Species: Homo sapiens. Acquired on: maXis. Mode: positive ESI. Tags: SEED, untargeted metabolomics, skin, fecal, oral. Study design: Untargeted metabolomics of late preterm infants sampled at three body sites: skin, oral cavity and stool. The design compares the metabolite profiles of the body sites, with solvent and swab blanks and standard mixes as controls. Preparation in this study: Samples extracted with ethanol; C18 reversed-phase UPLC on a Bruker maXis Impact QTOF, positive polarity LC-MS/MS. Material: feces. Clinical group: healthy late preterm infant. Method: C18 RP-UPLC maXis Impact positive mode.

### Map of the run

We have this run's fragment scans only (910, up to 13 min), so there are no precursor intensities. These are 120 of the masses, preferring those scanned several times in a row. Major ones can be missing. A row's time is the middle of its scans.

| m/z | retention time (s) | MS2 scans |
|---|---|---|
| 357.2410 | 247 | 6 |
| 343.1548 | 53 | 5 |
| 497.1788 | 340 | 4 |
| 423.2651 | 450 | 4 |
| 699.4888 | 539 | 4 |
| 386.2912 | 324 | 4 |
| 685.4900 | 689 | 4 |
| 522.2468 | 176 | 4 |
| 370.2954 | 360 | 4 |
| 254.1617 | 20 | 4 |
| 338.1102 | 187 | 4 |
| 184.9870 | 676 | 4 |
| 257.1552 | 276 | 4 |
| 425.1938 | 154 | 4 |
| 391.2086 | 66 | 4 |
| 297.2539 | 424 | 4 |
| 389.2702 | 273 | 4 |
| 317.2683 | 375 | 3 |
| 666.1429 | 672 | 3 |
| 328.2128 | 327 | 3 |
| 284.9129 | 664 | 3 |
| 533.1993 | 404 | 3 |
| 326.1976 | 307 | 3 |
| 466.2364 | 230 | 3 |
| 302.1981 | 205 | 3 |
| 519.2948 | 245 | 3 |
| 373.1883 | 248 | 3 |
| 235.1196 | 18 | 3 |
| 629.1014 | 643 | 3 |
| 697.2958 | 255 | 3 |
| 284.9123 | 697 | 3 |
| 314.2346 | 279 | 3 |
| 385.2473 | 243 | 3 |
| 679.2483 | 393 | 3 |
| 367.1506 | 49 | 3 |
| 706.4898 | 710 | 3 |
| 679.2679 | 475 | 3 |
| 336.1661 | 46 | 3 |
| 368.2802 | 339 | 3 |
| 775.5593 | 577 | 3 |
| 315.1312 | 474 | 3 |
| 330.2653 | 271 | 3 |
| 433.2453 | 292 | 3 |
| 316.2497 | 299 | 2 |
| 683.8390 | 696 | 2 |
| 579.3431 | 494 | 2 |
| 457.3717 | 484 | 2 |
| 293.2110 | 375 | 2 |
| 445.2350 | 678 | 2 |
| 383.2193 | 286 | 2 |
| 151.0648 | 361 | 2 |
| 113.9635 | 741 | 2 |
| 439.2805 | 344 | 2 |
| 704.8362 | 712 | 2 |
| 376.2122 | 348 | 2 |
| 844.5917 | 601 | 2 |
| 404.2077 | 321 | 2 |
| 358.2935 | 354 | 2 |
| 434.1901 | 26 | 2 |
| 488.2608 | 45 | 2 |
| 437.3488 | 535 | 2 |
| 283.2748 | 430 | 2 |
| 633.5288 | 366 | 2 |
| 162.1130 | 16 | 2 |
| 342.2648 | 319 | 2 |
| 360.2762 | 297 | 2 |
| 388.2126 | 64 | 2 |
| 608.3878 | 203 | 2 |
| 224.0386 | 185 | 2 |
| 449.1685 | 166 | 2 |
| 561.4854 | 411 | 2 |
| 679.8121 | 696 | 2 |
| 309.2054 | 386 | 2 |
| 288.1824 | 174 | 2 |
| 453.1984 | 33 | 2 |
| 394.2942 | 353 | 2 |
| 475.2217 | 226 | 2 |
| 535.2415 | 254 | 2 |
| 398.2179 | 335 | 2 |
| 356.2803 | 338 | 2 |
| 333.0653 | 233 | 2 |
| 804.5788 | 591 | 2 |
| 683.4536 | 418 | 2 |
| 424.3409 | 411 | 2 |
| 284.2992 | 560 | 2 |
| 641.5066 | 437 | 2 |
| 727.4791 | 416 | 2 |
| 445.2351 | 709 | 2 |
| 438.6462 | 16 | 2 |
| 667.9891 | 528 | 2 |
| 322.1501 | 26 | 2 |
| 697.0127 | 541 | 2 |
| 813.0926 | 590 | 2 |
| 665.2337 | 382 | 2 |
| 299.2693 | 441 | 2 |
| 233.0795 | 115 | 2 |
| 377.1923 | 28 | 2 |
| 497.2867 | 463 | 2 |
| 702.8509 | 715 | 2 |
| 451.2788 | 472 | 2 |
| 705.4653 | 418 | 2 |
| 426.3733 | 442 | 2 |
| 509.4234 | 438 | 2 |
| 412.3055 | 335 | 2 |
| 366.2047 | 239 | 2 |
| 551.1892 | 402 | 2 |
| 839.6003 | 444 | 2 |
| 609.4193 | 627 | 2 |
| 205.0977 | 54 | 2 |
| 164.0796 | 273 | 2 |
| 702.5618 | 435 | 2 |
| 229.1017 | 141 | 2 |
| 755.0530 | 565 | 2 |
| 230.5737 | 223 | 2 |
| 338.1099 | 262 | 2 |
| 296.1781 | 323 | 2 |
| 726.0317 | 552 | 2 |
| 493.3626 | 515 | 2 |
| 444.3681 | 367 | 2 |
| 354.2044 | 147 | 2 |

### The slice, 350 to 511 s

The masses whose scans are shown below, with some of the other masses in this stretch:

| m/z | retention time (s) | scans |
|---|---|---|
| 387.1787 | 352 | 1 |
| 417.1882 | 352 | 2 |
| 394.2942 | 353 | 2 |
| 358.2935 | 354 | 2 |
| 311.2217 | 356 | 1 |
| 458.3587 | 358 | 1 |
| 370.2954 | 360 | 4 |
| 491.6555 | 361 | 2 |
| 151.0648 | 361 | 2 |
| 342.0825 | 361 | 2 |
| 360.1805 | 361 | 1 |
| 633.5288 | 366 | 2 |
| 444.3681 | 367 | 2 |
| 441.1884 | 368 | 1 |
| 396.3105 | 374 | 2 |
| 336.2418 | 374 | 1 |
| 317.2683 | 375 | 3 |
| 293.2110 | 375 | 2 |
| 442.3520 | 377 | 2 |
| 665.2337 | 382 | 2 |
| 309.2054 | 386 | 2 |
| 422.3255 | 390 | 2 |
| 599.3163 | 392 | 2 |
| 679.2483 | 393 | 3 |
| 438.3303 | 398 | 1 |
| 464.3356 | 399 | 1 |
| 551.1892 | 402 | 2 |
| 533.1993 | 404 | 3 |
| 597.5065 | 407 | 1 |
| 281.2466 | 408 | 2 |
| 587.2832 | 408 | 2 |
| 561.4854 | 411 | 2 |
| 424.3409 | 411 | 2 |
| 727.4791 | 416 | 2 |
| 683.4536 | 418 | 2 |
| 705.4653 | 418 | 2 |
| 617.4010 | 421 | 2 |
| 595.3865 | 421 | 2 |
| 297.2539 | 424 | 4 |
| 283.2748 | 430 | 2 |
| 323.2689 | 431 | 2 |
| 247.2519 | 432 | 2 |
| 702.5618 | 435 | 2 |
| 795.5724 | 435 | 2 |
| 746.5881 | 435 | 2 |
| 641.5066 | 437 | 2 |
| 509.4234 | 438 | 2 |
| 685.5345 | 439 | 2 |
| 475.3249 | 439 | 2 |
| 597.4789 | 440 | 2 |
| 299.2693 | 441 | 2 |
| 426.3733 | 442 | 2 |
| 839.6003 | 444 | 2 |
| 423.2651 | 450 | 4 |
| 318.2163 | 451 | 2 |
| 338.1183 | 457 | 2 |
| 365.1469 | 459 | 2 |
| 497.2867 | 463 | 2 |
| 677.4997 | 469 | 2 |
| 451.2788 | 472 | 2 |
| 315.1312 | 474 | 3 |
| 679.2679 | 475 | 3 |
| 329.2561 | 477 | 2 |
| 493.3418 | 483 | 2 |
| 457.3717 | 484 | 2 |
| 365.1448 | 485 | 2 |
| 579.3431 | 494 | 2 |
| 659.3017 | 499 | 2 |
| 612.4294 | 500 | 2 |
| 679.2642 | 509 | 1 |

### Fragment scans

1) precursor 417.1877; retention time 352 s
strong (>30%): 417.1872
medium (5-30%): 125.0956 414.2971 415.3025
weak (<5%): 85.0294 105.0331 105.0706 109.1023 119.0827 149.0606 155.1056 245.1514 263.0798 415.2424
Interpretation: Small ions: 109.1023 C8H13+, 105.0706 C8H9+, 85.0294 C4H5O2+. Formula: undetermined. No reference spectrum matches.

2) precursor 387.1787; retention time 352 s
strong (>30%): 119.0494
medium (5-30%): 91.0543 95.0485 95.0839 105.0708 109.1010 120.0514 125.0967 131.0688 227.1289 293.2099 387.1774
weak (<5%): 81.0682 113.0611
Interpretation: Small ions: 109.1010 C8H13+, 105.0708 C8H9+, 91.0543 C7H7+. Formula: undetermined. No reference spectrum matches.

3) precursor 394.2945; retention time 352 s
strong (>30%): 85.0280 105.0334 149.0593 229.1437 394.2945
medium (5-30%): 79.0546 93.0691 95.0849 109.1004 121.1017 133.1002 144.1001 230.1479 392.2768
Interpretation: Best ion formula, uncertain: C23H40NO4+. A better scan would help confirm this. (p = 0.73).
Peaks: 394.2945 C23H40NO4+ (precursor) | 229.1437 C12H21O4+ (C11H19N lost) | 149.0593 C9H9O2+ | 133.1002 C10H13+ | 121.1017 C9H13+ | 109.1004 C8H13+ | 105.0334 C7H5O+ | 95.0849 C7H11+ | 93.0691 C7H9+ | 85.0280 C4H5O2+ | 79.0546 C6H7+

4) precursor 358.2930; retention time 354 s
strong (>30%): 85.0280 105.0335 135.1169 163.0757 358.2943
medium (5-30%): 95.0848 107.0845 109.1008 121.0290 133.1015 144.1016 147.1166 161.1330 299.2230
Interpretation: Best ion formula, uncertain: C20H40NO4+. (p = 0.90). Class: Fatty Acyls. A better scan would help confirm this.
Peaks: 358.2943 C20H40NO4+ (precursor) | 299.2230 C17H31O4+ (C3H9N lost) | 163.0757 C10H11O2+ | 161.1330 C12H17+ | 147.1166 C11H15+ | 144.1016 C7H14NO2+ | 135.1169 C10H15+ | 133.1015 C10H13+ | 121.0290 C7H5O2+ | 109.1008 C8H13+ | 107.0845 C8H11+ | 105.0335 C7H5O+ | 95.0848 C7H11+ | 85.0280 C4H5O2+

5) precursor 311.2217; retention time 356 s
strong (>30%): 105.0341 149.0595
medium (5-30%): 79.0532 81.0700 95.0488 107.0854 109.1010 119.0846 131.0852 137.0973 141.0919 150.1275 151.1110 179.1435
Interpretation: Best ion formula, uncertain: C18H31O4+. (p = 0.82).
Peaks: 179.1435 C12H19O+ (C6H12O3 lost) | 151.1110 C10H15O+ (C8H16O3 lost) | 149.0595 C9H9O2+ | 141.0919 C8H13O2+ (C10H18O2 lost) | 137.0973 C9H13O+ (C9H18O3 lost) | 131.0852 C10H11+ | 119.0846 C9H11+ (C9H20O4 lost) | 109.1010 C8H13+ | 107.0854 C8H11+ | 105.0341 C7H5O+ | 95.0488 C6H7O+ | 81.0700 C6H9+ | 79.0532 C6H7+

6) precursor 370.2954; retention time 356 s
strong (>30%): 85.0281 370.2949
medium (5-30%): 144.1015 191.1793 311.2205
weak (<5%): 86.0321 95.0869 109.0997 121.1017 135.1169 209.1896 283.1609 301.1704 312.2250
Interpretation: Fragments are those of a acylcarnitine. Mass fits CAR 14:1, C21H39NO4, as [M+H]+.
Peaks: 370.2949 C21H40NO4+ (precursor) | 311.2205 C18H31O4+ (C3H9N lost) | 209.1896 C14H25O+ (C7H15NO3 lost) | 191.1793 C14H23+ (C7H17NO4 lost) | 144.1015 C7H14NO2+ | 135.1169 C10H15+ | 121.1017 C9H13+ | 85.0281 C4H5O2+

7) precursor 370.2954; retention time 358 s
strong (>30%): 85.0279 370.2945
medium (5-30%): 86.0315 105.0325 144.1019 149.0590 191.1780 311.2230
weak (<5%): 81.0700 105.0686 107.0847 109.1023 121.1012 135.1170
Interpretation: Level 3: CAR 14:1 | C21H39NO4 | [M+H]+.
Peaks: 370.2945 C21H40NO4+ (precursor) | 311.2230 C18H31O4+ (C3H9N lost) | 149.0590 C9H9O2+ | 144.1019 C7H14NO2+ | 135.1170 C10H15+ | 109.1023 C8H13+ | 107.0847 C8H11+ | 105.0325 C7H5O+ | 85.0279 C4H5O2+ | 81.0700 C6H9+

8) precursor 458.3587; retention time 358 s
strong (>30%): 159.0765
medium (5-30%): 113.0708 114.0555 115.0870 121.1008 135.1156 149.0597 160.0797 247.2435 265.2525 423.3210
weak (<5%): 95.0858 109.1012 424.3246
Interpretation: Composition C24H48N3O5+; not identified further. (p = 0.99). Class: Carboxylic acids and derivatives.
Peaks: 423.3210 C24H43N2O4+ (H2O + NH3 lost) | 265.2525 C18H33O+ (C6H15N3O4 lost) | 247.2435 C18H31+ | 159.0765 C6H11N2O3+ | 149.0597 C9H9O2+ | 121.1008 C9H13+ | 115.0870 C5H11N2O+ | 114.0555 C5H8NO2+ | 113.0708 C5H9N2O+ | 109.1012 C8H13+ | 95.0858 C7H11+

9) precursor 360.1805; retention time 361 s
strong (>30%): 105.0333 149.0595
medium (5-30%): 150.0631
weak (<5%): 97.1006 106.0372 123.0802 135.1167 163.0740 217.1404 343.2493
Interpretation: Best ion formula, uncertain: C20H26NO5+. (p = 0.53).
Peaks: 149.0595 C9H9O2+ | 105.0333 C7H5O+

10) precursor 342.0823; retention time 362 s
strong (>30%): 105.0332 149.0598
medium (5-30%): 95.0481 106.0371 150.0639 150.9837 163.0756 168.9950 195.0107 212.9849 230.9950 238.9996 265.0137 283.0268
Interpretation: Reads as calcium adduct ion (CaC17H19N2OCl+). (p = 0.55)

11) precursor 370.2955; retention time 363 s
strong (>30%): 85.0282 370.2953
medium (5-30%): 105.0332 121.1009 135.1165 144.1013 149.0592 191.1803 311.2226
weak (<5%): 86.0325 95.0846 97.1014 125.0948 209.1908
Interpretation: Fragments are those of a acylcarnitine. Mass fits CAR 14:1, C21H39NO4, as [M+H]+.
Peaks: 370.2953 C21H40NO4+ (precursor) | 311.2226 C18H31O4+ (C3H9N lost) | 191.1803 C14H23+ (C7H17NO4 lost) | 149.0592 C9H9O2+ | 144.1013 C7H14NO2+ | 135.1165 C10H15+ | 121.1009 C9H13+ | 105.0332 C7H5O+ | 85.0282 C4H5O2+

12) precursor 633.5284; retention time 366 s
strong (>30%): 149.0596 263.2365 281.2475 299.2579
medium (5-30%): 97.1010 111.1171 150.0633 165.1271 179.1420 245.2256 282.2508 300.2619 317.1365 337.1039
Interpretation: Best ion formula, uncertain: C36H73O8+. A better scan would help confirm this. (p = 0.84).
Peaks: 299.2579 C18H35O3+ | 281.2475 C18H33O2+ | 263.2365 C18H31O+ | 245.2256 C18H29+ | 179.1420 C12H19O+ | 165.1271 C11H17O+ | 149.0596 C9H9O2+ | 111.1171 C8H15+ | 97.1010 C7H13+

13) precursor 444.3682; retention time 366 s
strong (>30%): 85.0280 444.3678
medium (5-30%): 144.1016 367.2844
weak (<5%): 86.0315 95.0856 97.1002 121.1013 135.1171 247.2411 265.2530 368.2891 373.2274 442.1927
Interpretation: Level 3: CAR 18:0;O | C25H49NO5 | [M+H]+.
Peaks: 444.3678 C25H50NO5+ (precursor) | 367.2844 C22H39O4+ | 265.2530 C18H33O+ (C7H17NO4 lost) | 144.1016 C7H14NO2+ | 135.1171 C10H15+ | 121.1013 C9H13+ | 85.0280 C4H5O2+

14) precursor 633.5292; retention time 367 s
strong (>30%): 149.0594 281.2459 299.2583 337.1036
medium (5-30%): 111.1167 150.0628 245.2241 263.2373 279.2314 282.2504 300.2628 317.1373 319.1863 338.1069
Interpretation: Composition C36H73O8+; not identified further. (p = 0.99). Class: Fatty Acyls.
Peaks: 299.2583 C18H35O3+ | 281.2459 C18H33O2+ | 279.2314 C18H31O2+ | 263.2373 C18H31O+ | 149.0594 C9H9O2+ | 111.1167 C8H15+

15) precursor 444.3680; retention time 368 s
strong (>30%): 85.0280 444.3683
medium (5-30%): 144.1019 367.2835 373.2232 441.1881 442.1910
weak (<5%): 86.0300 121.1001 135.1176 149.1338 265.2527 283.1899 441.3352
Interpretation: [M+H]+ of CAR 18:0;O, C25H49NO5 (rule-based lipid annotation).
Peaks: 444.3683 C25H50NO5+ (precursor) | 367.2835 C22H39O4+ | 265.2527 C18H33O+ (C7H17NO4 lost) | 149.1338 C11H17+ | 144.1019 C7H14NO2+ | 135.1176 C10H15+ | 121.1001 C9H13+ | 85.0280 C4H5O2+

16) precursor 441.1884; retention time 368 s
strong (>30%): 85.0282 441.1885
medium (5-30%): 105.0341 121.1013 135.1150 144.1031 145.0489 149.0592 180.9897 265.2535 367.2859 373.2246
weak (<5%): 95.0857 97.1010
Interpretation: Small ions: 144.1031 C7H14NO2+, 121.1013 C9H13+, 95.0857 C7H11+, 85.0282 C4H5O2+. Formula: undetermined. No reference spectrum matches.

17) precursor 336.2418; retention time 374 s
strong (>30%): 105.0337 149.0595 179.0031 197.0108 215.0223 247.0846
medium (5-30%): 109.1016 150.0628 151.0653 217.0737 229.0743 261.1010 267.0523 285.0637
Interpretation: Small ions: 109.1016 C8H13+. Formula: undetermined. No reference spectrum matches.

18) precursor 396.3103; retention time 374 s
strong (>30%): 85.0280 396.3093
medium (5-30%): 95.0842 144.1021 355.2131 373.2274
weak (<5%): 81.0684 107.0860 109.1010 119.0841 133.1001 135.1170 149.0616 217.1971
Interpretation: Composition C23H42NO4+; not identified further. (p = 1.00). Class: Fatty Acyls.
Peaks: 396.3093 C23H42NO4+ (precursor) | 217.1971 C16H25+ (C7H17NO4 lost) | 144.1021 C7H14NO2+ | 135.1170 C10H15+ | 133.1001 C10H13+ | 85.0280 C4H5O2+

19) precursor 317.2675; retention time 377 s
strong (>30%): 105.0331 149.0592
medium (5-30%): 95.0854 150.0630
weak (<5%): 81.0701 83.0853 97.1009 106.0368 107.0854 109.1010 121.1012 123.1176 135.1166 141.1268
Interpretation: Likely formula C18H36O4 ([M+H]+, ion C18H37O4+).

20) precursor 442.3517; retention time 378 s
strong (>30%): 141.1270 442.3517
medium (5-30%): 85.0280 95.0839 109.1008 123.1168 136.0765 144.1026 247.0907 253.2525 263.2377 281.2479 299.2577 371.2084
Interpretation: Level 3: CAR 18:1;O | C25H47NO5 | [M+H]+.
Peaks: 442.3517 C25H48NO5+ (precursor) | 299.2577 C18H35O3+ (C7H13NO2 lost) | 281.2479 C18H33O2+ (C7H15NO3 lost) | 263.2377 C18H31O+ (C7H17NO4 lost) | 253.2525 C17H33O+ (C8H15NO4 lost) | 144.1026 C7H14NO2+ | 141.1270 C9H17O+ | 136.0765 C8H10NO+ | 123.1168 C9H15+ | 109.1008 C8H13+ | 85.0280 C4H5O2+

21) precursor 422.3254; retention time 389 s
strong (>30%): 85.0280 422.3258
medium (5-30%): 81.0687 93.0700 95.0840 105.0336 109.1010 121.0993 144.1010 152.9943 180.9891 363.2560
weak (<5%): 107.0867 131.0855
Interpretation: acylcarnitine; CAR 18:3; C25H43NO4; [M+H]+.
Peaks: 422.3258 C25H44NO4+ (precursor) | 363.2560 C22H35O4+ (C3H9N lost) | 144.1010 C7H14NO2+ | 131.0855 C10H11+ | 109.1010 C8H13+ | 107.0867 C8H11+ | 105.0336 C7H5O+ | 93.0700 C7H9+ | 85.0280 C4H5O2+

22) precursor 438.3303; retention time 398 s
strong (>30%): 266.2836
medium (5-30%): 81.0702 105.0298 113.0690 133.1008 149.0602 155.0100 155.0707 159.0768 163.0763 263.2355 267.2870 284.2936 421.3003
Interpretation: Small ions: 81.0702 C6H9+. Formula: undetermined. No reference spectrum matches.

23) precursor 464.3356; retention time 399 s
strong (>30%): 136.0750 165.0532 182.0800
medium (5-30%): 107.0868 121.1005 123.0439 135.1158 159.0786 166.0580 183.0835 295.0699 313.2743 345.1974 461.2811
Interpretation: Likely formula C27H45NO5 ([M+H]+, ion C27H46NO5+). (p = 0.95). Class: Carboxylic acids and derivatives.
Peaks: 313.2743 C19H37O3+ (C8H9NO2 lost) | 182.0800 C9H12NO3+ | 136.0750 C8H10NO+ | 135.1158 C10H15+ | 123.0439 C7H7O2+ | 121.1005 C9H13+ | 107.0868 C8H11+

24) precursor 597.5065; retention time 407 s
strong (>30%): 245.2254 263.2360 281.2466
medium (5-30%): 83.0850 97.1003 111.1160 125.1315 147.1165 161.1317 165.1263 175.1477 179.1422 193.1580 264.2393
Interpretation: Composition C36H69O6+; not identified further. (p = 0.99).
Peaks: 281.2466 C18H33O2+ | 263.2360 C18H31O+ | 245.2254 C18H29+ | 193.1580 C13H21O+ | 179.1422 C12H19O+ | 175.1477 C13H19+ | 165.1263 C11H17O+ | 161.1317 C12H17+ | 147.1165 C11H15+ | 125.1315 C9H17+ | 111.1160 C8H15+ | 97.1003 C7H13+ | 83.0850 C6H11+

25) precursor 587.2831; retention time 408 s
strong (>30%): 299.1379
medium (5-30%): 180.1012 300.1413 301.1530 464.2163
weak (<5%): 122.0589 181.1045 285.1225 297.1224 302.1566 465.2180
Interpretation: Likely formula C33H38N4O6 ([M+H]+, ion C33H39N4O6+). (p = 0.98). Class: Tetrapyrroles and derivatives.
Possible structures for C33H38N4O6 [M+H]+ (probability): C=CC1=C(C)C(=Cc2[nH]c(Cc3[nH]c(CC4NC(=O)C(C)=C4C=C)c(C)c3CCC(=O)O)c(CCC(=O)O)c2C)NC1=O 0.44 | other 0.56
Peaks: 464.2163 C26H30N3O5+ (C7H9NO lost) | 297.1224 C17H17N2O3+ | 180.1012 C10H14NO2+

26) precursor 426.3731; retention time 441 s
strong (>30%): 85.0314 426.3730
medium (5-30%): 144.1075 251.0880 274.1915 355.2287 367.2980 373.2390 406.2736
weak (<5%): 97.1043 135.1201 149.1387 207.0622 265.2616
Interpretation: Mass differences fit C3H9N to 367.2980. Small ions: 149.1387 C5H17N4O+. Formula: undetermined. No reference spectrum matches.

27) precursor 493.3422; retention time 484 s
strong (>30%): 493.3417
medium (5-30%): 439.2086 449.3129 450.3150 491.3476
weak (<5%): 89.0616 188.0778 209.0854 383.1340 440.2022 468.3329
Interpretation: Best ion formula, uncertain: C29H46N2NaO3+. This ion alone may not settle the call.

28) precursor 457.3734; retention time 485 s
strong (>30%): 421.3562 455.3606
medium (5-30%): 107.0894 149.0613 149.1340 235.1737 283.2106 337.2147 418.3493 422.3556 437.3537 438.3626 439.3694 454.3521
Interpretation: Small ions: 149.1340 C11H17+. Formula: undetermined. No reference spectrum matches.

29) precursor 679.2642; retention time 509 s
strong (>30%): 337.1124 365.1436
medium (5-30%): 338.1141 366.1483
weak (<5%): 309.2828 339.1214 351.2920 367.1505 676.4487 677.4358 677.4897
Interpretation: Ranked ion formulas (unconfirmed): C33H43O15+ 0.42. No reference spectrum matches.

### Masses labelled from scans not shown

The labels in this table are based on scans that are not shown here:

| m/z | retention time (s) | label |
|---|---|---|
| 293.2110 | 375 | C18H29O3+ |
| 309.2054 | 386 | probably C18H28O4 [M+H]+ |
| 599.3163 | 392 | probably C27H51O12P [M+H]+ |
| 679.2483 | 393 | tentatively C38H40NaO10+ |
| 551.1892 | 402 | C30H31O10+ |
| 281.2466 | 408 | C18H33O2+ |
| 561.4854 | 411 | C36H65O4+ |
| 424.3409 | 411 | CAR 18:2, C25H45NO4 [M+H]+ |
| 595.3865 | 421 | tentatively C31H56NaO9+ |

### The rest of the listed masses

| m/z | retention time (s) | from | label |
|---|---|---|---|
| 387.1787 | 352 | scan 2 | no label |
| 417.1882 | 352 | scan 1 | no label |
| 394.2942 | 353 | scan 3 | tentatively C23H40NO4+ |
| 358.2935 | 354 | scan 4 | tentatively C20H40NO4+ |
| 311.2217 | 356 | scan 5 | tentatively C18H31O4+ |
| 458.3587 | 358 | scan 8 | C24H48N3O5+ |
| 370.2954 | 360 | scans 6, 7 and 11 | CAR 14:1, C21H39NO4 [M+H]+ |
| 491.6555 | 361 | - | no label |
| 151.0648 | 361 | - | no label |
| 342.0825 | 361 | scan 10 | probably a calcium adduct ion |
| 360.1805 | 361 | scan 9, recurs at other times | tentatively C20H26NO5+ (perhaps background, or a peak's tail) |
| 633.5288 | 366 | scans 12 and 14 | tentatively C36H73O8+ |
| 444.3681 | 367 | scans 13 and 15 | CAR 18:0;O, C25H49NO5 [M+H]+ |
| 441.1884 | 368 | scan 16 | no label |
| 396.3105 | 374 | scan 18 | C23H42NO4+ |
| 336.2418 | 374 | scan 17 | no label |
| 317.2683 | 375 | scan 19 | probably C18H36O4 [M+H]+ |
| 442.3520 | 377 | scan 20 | CAR 18:1;O, C25H47NO5 [M+H]+ |
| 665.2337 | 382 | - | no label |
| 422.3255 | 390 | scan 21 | CAR 18:3, C25H43NO4 [M+H]+ |
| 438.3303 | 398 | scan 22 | no label |
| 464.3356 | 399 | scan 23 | probably C27H45NO5 [M+H]+ |
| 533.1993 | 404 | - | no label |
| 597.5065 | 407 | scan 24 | C36H69O6+ |
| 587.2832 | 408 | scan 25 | probably C33H38N4O6 [M+H]+ |
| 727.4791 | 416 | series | probably an ethoxylated polymer, in a series 44.026 Da apart in neutral mass |
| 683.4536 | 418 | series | probably an ethoxylated polymer, in a series 44.026 Da apart in neutral mass |
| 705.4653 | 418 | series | probably an ethoxylated polymer, in a series 44.026 Da apart in neutral mass |
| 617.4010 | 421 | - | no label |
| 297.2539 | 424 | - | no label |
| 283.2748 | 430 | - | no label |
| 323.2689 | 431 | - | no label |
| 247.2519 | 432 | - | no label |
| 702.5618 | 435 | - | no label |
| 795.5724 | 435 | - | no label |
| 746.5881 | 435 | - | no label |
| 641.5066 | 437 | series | probably an ethoxylated polymer, in a series 44.026 Da apart in neutral mass |
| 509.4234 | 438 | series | probably an ethoxylated polymer, in a series 44.026 Da apart in neutral mass |
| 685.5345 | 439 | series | probably an ethoxylated polymer, in a series 44.026 Da apart in neutral mass |
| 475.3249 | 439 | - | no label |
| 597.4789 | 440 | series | probably an ethoxylated polymer, in a series 44.026 Da apart in neutral mass |
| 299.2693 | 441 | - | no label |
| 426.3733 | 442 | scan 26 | no label |
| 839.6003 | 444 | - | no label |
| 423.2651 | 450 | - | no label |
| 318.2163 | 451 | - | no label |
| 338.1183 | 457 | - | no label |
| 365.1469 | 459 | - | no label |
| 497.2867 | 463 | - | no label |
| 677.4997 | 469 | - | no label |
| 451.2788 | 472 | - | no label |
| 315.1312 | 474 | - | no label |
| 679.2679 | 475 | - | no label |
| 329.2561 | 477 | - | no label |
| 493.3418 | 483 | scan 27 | tentatively C29H46N2NaO3+ |
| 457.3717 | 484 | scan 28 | no label |
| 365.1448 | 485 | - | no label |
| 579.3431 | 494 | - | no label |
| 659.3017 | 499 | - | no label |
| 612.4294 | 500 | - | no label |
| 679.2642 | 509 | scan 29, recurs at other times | no label (perhaps background, or a peak's tail) |